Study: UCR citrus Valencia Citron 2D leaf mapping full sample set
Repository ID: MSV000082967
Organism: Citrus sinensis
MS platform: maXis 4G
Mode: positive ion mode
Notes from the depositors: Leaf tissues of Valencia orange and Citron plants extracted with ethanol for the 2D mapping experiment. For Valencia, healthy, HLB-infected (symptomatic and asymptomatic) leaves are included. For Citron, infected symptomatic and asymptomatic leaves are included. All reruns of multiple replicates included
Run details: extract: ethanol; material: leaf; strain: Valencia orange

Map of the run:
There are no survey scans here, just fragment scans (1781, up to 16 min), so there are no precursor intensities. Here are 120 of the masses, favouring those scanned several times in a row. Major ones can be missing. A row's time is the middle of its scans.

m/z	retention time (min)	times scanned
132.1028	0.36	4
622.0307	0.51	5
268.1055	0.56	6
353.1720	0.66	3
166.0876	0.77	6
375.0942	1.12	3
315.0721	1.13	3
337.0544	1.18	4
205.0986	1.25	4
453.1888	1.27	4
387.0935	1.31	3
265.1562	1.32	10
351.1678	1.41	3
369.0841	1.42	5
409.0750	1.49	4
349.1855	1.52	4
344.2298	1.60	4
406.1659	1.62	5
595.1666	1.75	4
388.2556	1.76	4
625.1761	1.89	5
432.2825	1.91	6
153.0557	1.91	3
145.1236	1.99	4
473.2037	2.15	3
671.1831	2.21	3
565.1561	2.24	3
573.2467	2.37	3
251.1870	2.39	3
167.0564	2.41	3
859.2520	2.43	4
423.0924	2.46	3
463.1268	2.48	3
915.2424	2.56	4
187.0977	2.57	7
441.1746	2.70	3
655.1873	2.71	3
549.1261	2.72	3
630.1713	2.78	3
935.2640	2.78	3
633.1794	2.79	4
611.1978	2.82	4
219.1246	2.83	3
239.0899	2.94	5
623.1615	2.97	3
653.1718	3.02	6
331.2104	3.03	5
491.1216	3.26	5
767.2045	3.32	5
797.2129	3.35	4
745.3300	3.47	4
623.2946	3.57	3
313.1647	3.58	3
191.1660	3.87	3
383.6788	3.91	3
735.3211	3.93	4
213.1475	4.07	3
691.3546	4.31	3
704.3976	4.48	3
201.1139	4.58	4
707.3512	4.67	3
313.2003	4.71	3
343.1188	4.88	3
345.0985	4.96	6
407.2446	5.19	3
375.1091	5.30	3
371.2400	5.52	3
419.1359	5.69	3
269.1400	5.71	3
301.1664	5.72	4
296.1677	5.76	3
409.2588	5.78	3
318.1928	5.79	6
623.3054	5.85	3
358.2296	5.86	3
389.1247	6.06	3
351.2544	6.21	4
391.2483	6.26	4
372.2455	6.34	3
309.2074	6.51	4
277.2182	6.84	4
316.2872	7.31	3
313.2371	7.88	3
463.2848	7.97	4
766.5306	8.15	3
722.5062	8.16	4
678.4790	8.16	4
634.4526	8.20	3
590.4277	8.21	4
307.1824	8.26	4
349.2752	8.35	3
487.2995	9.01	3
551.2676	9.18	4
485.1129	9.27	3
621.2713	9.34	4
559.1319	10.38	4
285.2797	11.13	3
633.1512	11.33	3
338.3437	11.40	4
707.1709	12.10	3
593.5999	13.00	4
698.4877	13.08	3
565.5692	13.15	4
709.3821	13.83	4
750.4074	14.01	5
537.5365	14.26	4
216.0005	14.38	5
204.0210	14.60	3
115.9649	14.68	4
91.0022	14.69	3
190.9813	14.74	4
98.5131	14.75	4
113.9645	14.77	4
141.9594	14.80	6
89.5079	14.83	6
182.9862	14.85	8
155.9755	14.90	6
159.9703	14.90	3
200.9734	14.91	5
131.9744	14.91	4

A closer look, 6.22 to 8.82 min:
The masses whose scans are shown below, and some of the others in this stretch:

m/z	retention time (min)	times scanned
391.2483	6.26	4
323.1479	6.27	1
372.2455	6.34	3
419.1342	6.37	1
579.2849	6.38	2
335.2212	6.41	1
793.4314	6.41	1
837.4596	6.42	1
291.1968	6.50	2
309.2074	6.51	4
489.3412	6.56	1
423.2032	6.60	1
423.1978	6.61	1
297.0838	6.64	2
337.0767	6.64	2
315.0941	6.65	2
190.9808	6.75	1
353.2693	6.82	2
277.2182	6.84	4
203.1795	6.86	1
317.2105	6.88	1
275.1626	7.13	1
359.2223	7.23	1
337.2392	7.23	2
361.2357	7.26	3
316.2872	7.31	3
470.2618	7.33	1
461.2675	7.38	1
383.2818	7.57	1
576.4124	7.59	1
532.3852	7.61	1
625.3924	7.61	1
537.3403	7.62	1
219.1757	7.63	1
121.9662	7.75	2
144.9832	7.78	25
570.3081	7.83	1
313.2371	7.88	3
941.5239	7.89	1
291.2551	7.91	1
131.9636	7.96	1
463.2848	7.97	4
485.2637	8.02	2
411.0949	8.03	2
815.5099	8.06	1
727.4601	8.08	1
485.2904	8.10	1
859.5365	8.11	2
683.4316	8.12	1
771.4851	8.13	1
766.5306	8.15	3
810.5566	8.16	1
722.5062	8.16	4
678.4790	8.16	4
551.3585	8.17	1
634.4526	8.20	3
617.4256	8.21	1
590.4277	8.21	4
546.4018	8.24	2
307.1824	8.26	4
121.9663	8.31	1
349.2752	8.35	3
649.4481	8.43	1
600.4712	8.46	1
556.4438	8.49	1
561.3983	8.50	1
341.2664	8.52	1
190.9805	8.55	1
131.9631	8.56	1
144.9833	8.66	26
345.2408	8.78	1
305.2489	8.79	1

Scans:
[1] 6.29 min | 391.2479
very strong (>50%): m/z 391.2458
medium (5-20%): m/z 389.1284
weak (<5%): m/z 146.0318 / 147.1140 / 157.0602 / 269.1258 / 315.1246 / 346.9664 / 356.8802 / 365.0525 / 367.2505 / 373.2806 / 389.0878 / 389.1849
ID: Unknown.

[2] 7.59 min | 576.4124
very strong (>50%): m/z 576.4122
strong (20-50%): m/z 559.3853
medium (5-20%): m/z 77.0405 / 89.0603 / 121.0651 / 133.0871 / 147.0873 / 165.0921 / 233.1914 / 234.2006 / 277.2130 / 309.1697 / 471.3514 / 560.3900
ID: The ion is C30H58NO9+. Estimated probability 0.98. Likely class: Benzene and substituted derivatives. This scan alone may not settle the call.
Peaks: 576.4122: C30H58NO9+ precursor; 559.3853: C30H55O9+ loss of NH3; 309.1697: C17H25O5+; 277.2130: C18H29O2+; 233.1914: C16H25O+; 121.0651: C8H9O+; 89.0603: C4H9O2+

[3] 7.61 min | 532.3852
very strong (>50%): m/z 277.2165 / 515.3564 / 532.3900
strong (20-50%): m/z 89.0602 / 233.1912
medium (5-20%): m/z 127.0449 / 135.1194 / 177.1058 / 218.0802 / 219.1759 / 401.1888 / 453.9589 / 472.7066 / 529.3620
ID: Precursor loses NH3 to 515.3564.

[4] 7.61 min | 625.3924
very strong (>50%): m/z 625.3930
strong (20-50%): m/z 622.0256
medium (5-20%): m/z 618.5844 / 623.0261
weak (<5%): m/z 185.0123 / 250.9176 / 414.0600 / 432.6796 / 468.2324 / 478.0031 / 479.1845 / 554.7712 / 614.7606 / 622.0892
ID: Best ion formula, uncertain: C34H57O10+. This spectrum alone may not be enough to confirm it.

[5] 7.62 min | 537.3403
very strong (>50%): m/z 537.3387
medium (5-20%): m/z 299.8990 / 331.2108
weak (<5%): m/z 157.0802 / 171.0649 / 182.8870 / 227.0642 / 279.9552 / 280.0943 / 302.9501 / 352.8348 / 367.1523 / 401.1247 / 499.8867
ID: The ion is C28H50NaO8+. This ion alone may not settle the call.

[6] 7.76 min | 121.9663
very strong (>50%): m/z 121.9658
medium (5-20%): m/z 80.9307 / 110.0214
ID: Reads as inorganic or metal-containing ion. This scan alone may not settle the call. Estimated probability 0.77.

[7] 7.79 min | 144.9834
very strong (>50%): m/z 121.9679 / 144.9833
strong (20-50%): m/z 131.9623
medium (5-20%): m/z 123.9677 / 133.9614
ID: Reads as inorganic or metal-containing ion. Estimated probability 0.80.

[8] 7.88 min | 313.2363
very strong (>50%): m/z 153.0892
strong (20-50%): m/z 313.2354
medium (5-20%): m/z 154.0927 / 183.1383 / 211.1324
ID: [M+Na]+ of C16H34O4; best candidate, uncertain: Luperox 101, CC(C)(C)OOC(C)(C)CCC(C)(C)OOC(C)(C)C. This ion alone may not settle the call. Estimated probability 0.60.

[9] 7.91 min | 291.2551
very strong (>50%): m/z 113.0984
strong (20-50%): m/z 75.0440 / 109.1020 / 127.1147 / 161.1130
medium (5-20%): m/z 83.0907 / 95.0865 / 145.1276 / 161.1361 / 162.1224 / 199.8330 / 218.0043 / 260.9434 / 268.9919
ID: Comes out with scan 8, and together they fit one molecule, C16H34O4, as [M+Na]+ there and [M+H]+ here. The ion is then C16H35O4+.

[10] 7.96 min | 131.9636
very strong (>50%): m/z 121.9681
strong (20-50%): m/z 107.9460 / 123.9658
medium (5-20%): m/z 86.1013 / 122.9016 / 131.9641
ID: Reads as inorganic or metal-containing ion. This scan alone may not settle the call. Estimated probability 0.72.

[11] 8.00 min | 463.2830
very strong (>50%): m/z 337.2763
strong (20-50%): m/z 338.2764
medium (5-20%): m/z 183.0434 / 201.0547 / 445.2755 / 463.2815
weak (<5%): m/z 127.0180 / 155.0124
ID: The ion is C23H44O7P+. This scan alone may not settle the call.

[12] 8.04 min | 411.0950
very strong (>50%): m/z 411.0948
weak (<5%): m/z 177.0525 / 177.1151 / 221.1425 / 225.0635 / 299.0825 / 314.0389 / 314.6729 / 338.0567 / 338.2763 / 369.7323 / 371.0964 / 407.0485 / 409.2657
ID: Best ion formula, uncertain: C22H16N2NaO5+. This scan alone may not settle the call.

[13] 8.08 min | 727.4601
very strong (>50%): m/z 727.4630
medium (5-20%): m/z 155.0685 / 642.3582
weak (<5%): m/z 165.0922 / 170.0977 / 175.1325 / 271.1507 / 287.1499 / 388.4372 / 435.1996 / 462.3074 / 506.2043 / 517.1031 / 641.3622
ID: Best ion formula, uncertain: C39H67O12+. This scan alone may not settle the call.

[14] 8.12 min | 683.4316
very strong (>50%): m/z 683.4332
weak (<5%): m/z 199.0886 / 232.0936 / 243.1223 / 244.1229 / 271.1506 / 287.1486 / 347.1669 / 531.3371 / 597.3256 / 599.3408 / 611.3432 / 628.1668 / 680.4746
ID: Best ion formula, uncertain: C35H64NaO11+. This ion alone may not settle the call. Estimated probability 0.72.
Peaks: 683.4332: C35H64NaO11+ precursor; 611.3432: C30H52NaO11+ loss of C5H12; 599.3408: C29H52NaO11+ loss of C6H12; 597.3256: C29H50NaO11+ loss of C6H14; 287.1486: C14H23O6+; 271.1506: C12H24NaO5+; 243.1223: C12H19O5+

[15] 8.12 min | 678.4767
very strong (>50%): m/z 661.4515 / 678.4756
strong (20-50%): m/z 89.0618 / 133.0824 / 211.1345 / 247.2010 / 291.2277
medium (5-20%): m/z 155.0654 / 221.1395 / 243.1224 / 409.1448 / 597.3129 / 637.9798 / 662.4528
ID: The ion is C35H68NO11+. This scan alone may not settle the call. Much of the strong signal is not assigned to this ion.

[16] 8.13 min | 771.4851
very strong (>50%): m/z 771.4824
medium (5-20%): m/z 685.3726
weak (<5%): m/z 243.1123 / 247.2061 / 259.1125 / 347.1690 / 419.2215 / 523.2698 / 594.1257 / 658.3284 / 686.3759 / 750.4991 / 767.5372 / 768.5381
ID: Best ion formula, uncertain: C39H72NaO13+. This ion alone may not settle the call. Estimated probability 0.78.
Peaks: 771.4824: C39H72NaO13+ precursor; 685.3726: C33H58NaO13+ loss of C6H14; 247.2061: C17H27O+

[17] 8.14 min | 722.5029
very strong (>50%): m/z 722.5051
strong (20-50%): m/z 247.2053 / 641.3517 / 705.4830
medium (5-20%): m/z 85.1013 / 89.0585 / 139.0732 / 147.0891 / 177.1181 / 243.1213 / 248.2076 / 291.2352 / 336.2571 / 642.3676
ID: Best ion formula, uncertain: C37H72NO12+. This scan alone may not settle the call.

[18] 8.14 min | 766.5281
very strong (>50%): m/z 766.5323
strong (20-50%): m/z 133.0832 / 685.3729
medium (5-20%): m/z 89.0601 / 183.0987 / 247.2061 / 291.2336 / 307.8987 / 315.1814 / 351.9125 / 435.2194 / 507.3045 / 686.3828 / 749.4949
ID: Best ion formula, uncertain: C39H76NO13+. This scan alone may not settle the call.

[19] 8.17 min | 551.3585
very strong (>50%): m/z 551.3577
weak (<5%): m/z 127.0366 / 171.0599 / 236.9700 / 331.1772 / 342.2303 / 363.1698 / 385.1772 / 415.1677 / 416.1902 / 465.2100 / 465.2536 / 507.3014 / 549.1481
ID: Best ion formula, uncertain: C29H52NaO8+. This ion alone may not settle the call.

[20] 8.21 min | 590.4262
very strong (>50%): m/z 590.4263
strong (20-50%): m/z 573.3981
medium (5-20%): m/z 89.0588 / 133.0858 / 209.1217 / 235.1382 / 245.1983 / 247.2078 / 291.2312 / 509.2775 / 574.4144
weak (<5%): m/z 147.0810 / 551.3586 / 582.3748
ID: [M+NH4]+ of C31H56O9, probably CCCCCCCCCc1ccc(OCCOCCOCCOCCOCCOCCOCCOCCO)cc1. Estimated probability 0.70.
Chance of each structure for C31H56O9 [M+NH4]+: CCCCCCCCCc1ccc(OCCOCCOCCOCCOCCOCCOCCOCCO)cc1 (0.70); not listed (0.30)
Peaks: 590.4263: C31H60NO9+ precursor; 573.3981: C31H57O9+ loss of NH3; 291.2312: C19H31O2+; 147.0810: C10H11O+

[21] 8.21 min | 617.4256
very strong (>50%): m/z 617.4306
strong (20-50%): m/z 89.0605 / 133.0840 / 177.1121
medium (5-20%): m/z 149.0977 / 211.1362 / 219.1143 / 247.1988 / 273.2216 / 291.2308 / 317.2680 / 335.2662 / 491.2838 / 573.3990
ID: No annotation.

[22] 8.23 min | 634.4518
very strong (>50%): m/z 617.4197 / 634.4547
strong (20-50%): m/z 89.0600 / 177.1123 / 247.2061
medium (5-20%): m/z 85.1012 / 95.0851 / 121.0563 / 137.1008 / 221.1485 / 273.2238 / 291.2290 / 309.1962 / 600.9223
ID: [M+NH4]+ of C33H60O10; best candidate, uncertain: Nonoxynol-9, CCCCCCCCCc1ccc(OCCOCCOCCOCCOCCOCCOCCOCCOCCO)cc1. Estimated probability 0.56.
Chance of each structure for C33H60O10 [M+NH4]+: Nonoxynol-9, CCCCCCCCCc1ccc(OCCOCCOCCOCCOCCOCCOCCOCCOCCO)cc1 (0.56); not listed (0.44)
Peaks: 634.4547: C33H64NO10+ precursor; 617.4197: C33H61O10+ loss of NH3; 291.2290: C19H31O2+; 247.2061: C17H27O+; 177.1123: C8H17O4+; 95.0851: C7H11+; 89.0600: C4H9O2+; 85.1012: C6H13+

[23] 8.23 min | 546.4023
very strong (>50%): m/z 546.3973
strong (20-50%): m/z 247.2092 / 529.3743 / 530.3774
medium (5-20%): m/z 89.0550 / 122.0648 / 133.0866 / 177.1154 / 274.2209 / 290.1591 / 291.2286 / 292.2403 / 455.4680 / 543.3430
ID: Best ion formula, uncertain: C29H56NO8+. Estimated probability 0.58.
Chance of each structure for C29H52O8 [M+NH4]+: CCCCCCCCCc1ccc(OCCOCCOCCOCCOCCOCCOCCO)cc1 (0.43); not listed (0.57)
Peaks: 546.3973: C29H56NO8+ precursor; 529.3743: C29H53O8+ loss of NH3; 291.2286: C19H31O2+; 290.1591: C13H24NO6+

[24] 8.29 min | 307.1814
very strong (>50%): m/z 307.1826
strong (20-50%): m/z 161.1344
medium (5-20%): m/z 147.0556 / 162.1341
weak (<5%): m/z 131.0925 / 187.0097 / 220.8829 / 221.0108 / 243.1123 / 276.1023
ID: The ion is C20H23N2O+. This scan alone may not settle the call.

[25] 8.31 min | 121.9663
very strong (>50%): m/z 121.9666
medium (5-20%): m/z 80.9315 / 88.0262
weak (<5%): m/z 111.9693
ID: Reads as inorganic or metal-containing ion. This scan alone may not settle the call. Estimated probability 0.76.

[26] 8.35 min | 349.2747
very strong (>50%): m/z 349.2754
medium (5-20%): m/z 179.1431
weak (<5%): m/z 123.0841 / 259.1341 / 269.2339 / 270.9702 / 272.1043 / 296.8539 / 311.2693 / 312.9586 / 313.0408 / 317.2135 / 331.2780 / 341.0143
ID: Best ion formula, uncertain: C22H37O3+.

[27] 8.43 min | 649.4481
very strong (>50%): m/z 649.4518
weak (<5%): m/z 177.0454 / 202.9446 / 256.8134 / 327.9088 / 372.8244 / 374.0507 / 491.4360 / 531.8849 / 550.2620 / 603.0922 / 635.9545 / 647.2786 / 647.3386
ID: Best ion formula, uncertain: C32H66NaO11+. This ion alone may not settle the call.

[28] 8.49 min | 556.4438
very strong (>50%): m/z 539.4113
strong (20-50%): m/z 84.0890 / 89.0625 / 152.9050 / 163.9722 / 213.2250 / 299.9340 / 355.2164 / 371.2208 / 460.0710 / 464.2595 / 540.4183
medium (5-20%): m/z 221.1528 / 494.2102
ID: Precursor loses NH3 to 539.4113.

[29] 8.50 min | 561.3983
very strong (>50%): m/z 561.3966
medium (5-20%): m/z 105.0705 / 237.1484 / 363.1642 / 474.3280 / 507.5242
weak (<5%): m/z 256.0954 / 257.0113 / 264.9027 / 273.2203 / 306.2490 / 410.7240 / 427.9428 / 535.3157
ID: Best ion formula, uncertain: C28H58NaO9+. This ion alone may not settle the call.

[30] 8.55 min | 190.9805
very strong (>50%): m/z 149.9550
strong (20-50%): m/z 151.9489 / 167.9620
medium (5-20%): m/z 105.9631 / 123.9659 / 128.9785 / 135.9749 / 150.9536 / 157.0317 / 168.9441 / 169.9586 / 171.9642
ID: Reads as inorganic or metal-containing ion. Estimated probability 0.80.

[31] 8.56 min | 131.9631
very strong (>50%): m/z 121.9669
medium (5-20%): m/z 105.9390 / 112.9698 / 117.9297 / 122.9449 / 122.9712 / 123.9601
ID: Reads as inorganic or metal-containing ion. This scan alone may not settle the call. Estimated probability 0.77.

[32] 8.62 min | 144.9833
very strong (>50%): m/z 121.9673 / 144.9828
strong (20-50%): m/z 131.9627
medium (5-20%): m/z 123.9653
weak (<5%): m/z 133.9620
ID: Best ion formula, uncertain: C5H2N2NaS+. This scan alone may not settle the call. Much of the strong signal is not assigned to this ion.

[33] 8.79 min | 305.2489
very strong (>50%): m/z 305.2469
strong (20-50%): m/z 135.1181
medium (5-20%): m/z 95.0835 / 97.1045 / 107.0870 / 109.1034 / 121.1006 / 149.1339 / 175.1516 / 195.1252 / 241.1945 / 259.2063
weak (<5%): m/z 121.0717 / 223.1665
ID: The ion is C20H33O2+.

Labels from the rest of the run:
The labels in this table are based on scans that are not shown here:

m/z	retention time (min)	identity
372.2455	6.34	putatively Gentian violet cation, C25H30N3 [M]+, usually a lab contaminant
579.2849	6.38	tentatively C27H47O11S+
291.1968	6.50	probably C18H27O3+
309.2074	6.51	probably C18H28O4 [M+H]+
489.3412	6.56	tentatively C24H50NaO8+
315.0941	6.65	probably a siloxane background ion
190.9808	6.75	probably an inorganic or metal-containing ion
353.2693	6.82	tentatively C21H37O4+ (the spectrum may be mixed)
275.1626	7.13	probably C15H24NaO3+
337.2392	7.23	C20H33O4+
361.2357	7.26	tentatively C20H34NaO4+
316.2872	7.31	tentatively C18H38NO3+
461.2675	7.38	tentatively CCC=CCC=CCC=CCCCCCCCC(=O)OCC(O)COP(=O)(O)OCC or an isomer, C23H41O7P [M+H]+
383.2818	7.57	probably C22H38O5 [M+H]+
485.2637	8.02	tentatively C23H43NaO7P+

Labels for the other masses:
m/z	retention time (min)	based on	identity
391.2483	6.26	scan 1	unknown
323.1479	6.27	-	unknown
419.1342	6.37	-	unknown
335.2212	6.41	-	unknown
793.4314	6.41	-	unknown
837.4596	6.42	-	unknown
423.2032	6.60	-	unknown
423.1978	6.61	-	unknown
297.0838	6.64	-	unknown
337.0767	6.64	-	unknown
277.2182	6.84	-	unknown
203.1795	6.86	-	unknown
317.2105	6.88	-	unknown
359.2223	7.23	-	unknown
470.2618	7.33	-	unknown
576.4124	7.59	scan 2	probably C30H58NO9+
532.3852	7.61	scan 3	unknown
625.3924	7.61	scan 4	tentatively C34H57O10+
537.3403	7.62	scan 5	probably C28H50NaO8+
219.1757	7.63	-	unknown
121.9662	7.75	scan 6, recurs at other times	probably an inorganic or metal-containing ion (perhaps background, or a peak's tail)
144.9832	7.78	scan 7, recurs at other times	probably an inorganic or metal-containing ion (perhaps background, or a peak's tail)
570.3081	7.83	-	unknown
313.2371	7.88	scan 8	tentatively Luperox 101, C16H34O4 [M+Na]+, usually a lab contaminant
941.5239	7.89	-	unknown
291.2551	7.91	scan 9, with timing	probably [M+H]+ of the molecule that gives 313.2371 (tentatively Luperox 101), usually a lab contaminant
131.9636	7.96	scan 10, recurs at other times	probably an inorganic or metal-containing ion (perhaps background, or a peak's tail)
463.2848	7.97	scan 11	probably C23H44O7P+
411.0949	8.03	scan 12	tentatively C22H16N2NaO5+
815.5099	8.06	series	likely a PEG-type polymer or detergent, in a series with steps of C2H4O
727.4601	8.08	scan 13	tentatively C39H67O12+, in a PEG-type series, so probably a contaminant
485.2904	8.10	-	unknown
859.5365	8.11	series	likely a PEG-type polymer or detergent, in a series with steps of C2H4O
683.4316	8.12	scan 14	tentatively C35H64NaO11+, in a PEG-type series, so probably a contaminant
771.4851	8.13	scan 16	tentatively C39H72NaO13+, in a PEG-type series, so probably a contaminant
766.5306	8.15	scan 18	tentatively C39H76NO13+, in a PEG-type series, so probably a contaminant
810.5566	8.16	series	likely a PEG-type polymer or detergent, in a series with steps of C2H4O
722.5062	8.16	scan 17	tentatively C37H72NO12+, in a PEG-type series, so probably a contaminant
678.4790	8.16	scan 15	probably C35H68NO11+ (the spectrum may be mixed), in a PEG-type series, so probably a contaminant
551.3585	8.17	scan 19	tentatively C29H52NaO8+
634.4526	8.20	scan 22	tentatively Nonoxynol-9, C33H60O10 [M+NH4]+, usually a lab contaminant
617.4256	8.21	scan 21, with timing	probably [M+H]+ of the molecule that gives 634.4526 (tentatively Nonoxynol-9), usually a lab contaminant
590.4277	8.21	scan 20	likely CCCCCCCCCc1ccc(OCCOCCOCCOCCOCCOCCOCCOCCO)cc1, C31H56O9 [M+NH4]+, usually a lab contaminant
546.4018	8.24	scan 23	tentatively C29H56NO8+, in a PEG-type series, so probably a contaminant
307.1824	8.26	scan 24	probably C20H23N2O+
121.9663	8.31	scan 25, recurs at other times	probably an inorganic or metal-containing ion (perhaps background, or a peak's tail)
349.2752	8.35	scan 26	tentatively C22H37O3+
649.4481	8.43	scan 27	tentatively C32H66NaO11+
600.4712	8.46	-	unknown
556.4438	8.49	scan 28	unknown
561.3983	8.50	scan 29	tentatively C28H58NaO9+
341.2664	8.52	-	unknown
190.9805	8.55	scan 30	probably an inorganic or metal-containing ion
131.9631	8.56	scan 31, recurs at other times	probably an inorganic or metal-containing ion (perhaps background, or a peak's tail)
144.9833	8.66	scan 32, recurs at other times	tentatively C5H2N2NaS+ (the spectrum may be mixed) (perhaps background, or a peak's tail)
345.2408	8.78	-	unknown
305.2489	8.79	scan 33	probably C20H33O2+

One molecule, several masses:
- At 7.88 min, 2 masses probably come from one molecule, tentatively Luperox 101 (C16H34O4), usually a lab contaminant: 313.2371 [M+Na]+ and 291.2551 [M+H]+.
- At 8.20 min, 2 masses probably come from one molecule, tentatively Nonoxynol-9 (C33H60O10), usually a lab contaminant: 634.4526 [M+NH4]+ and 617.4256 [M+H]+.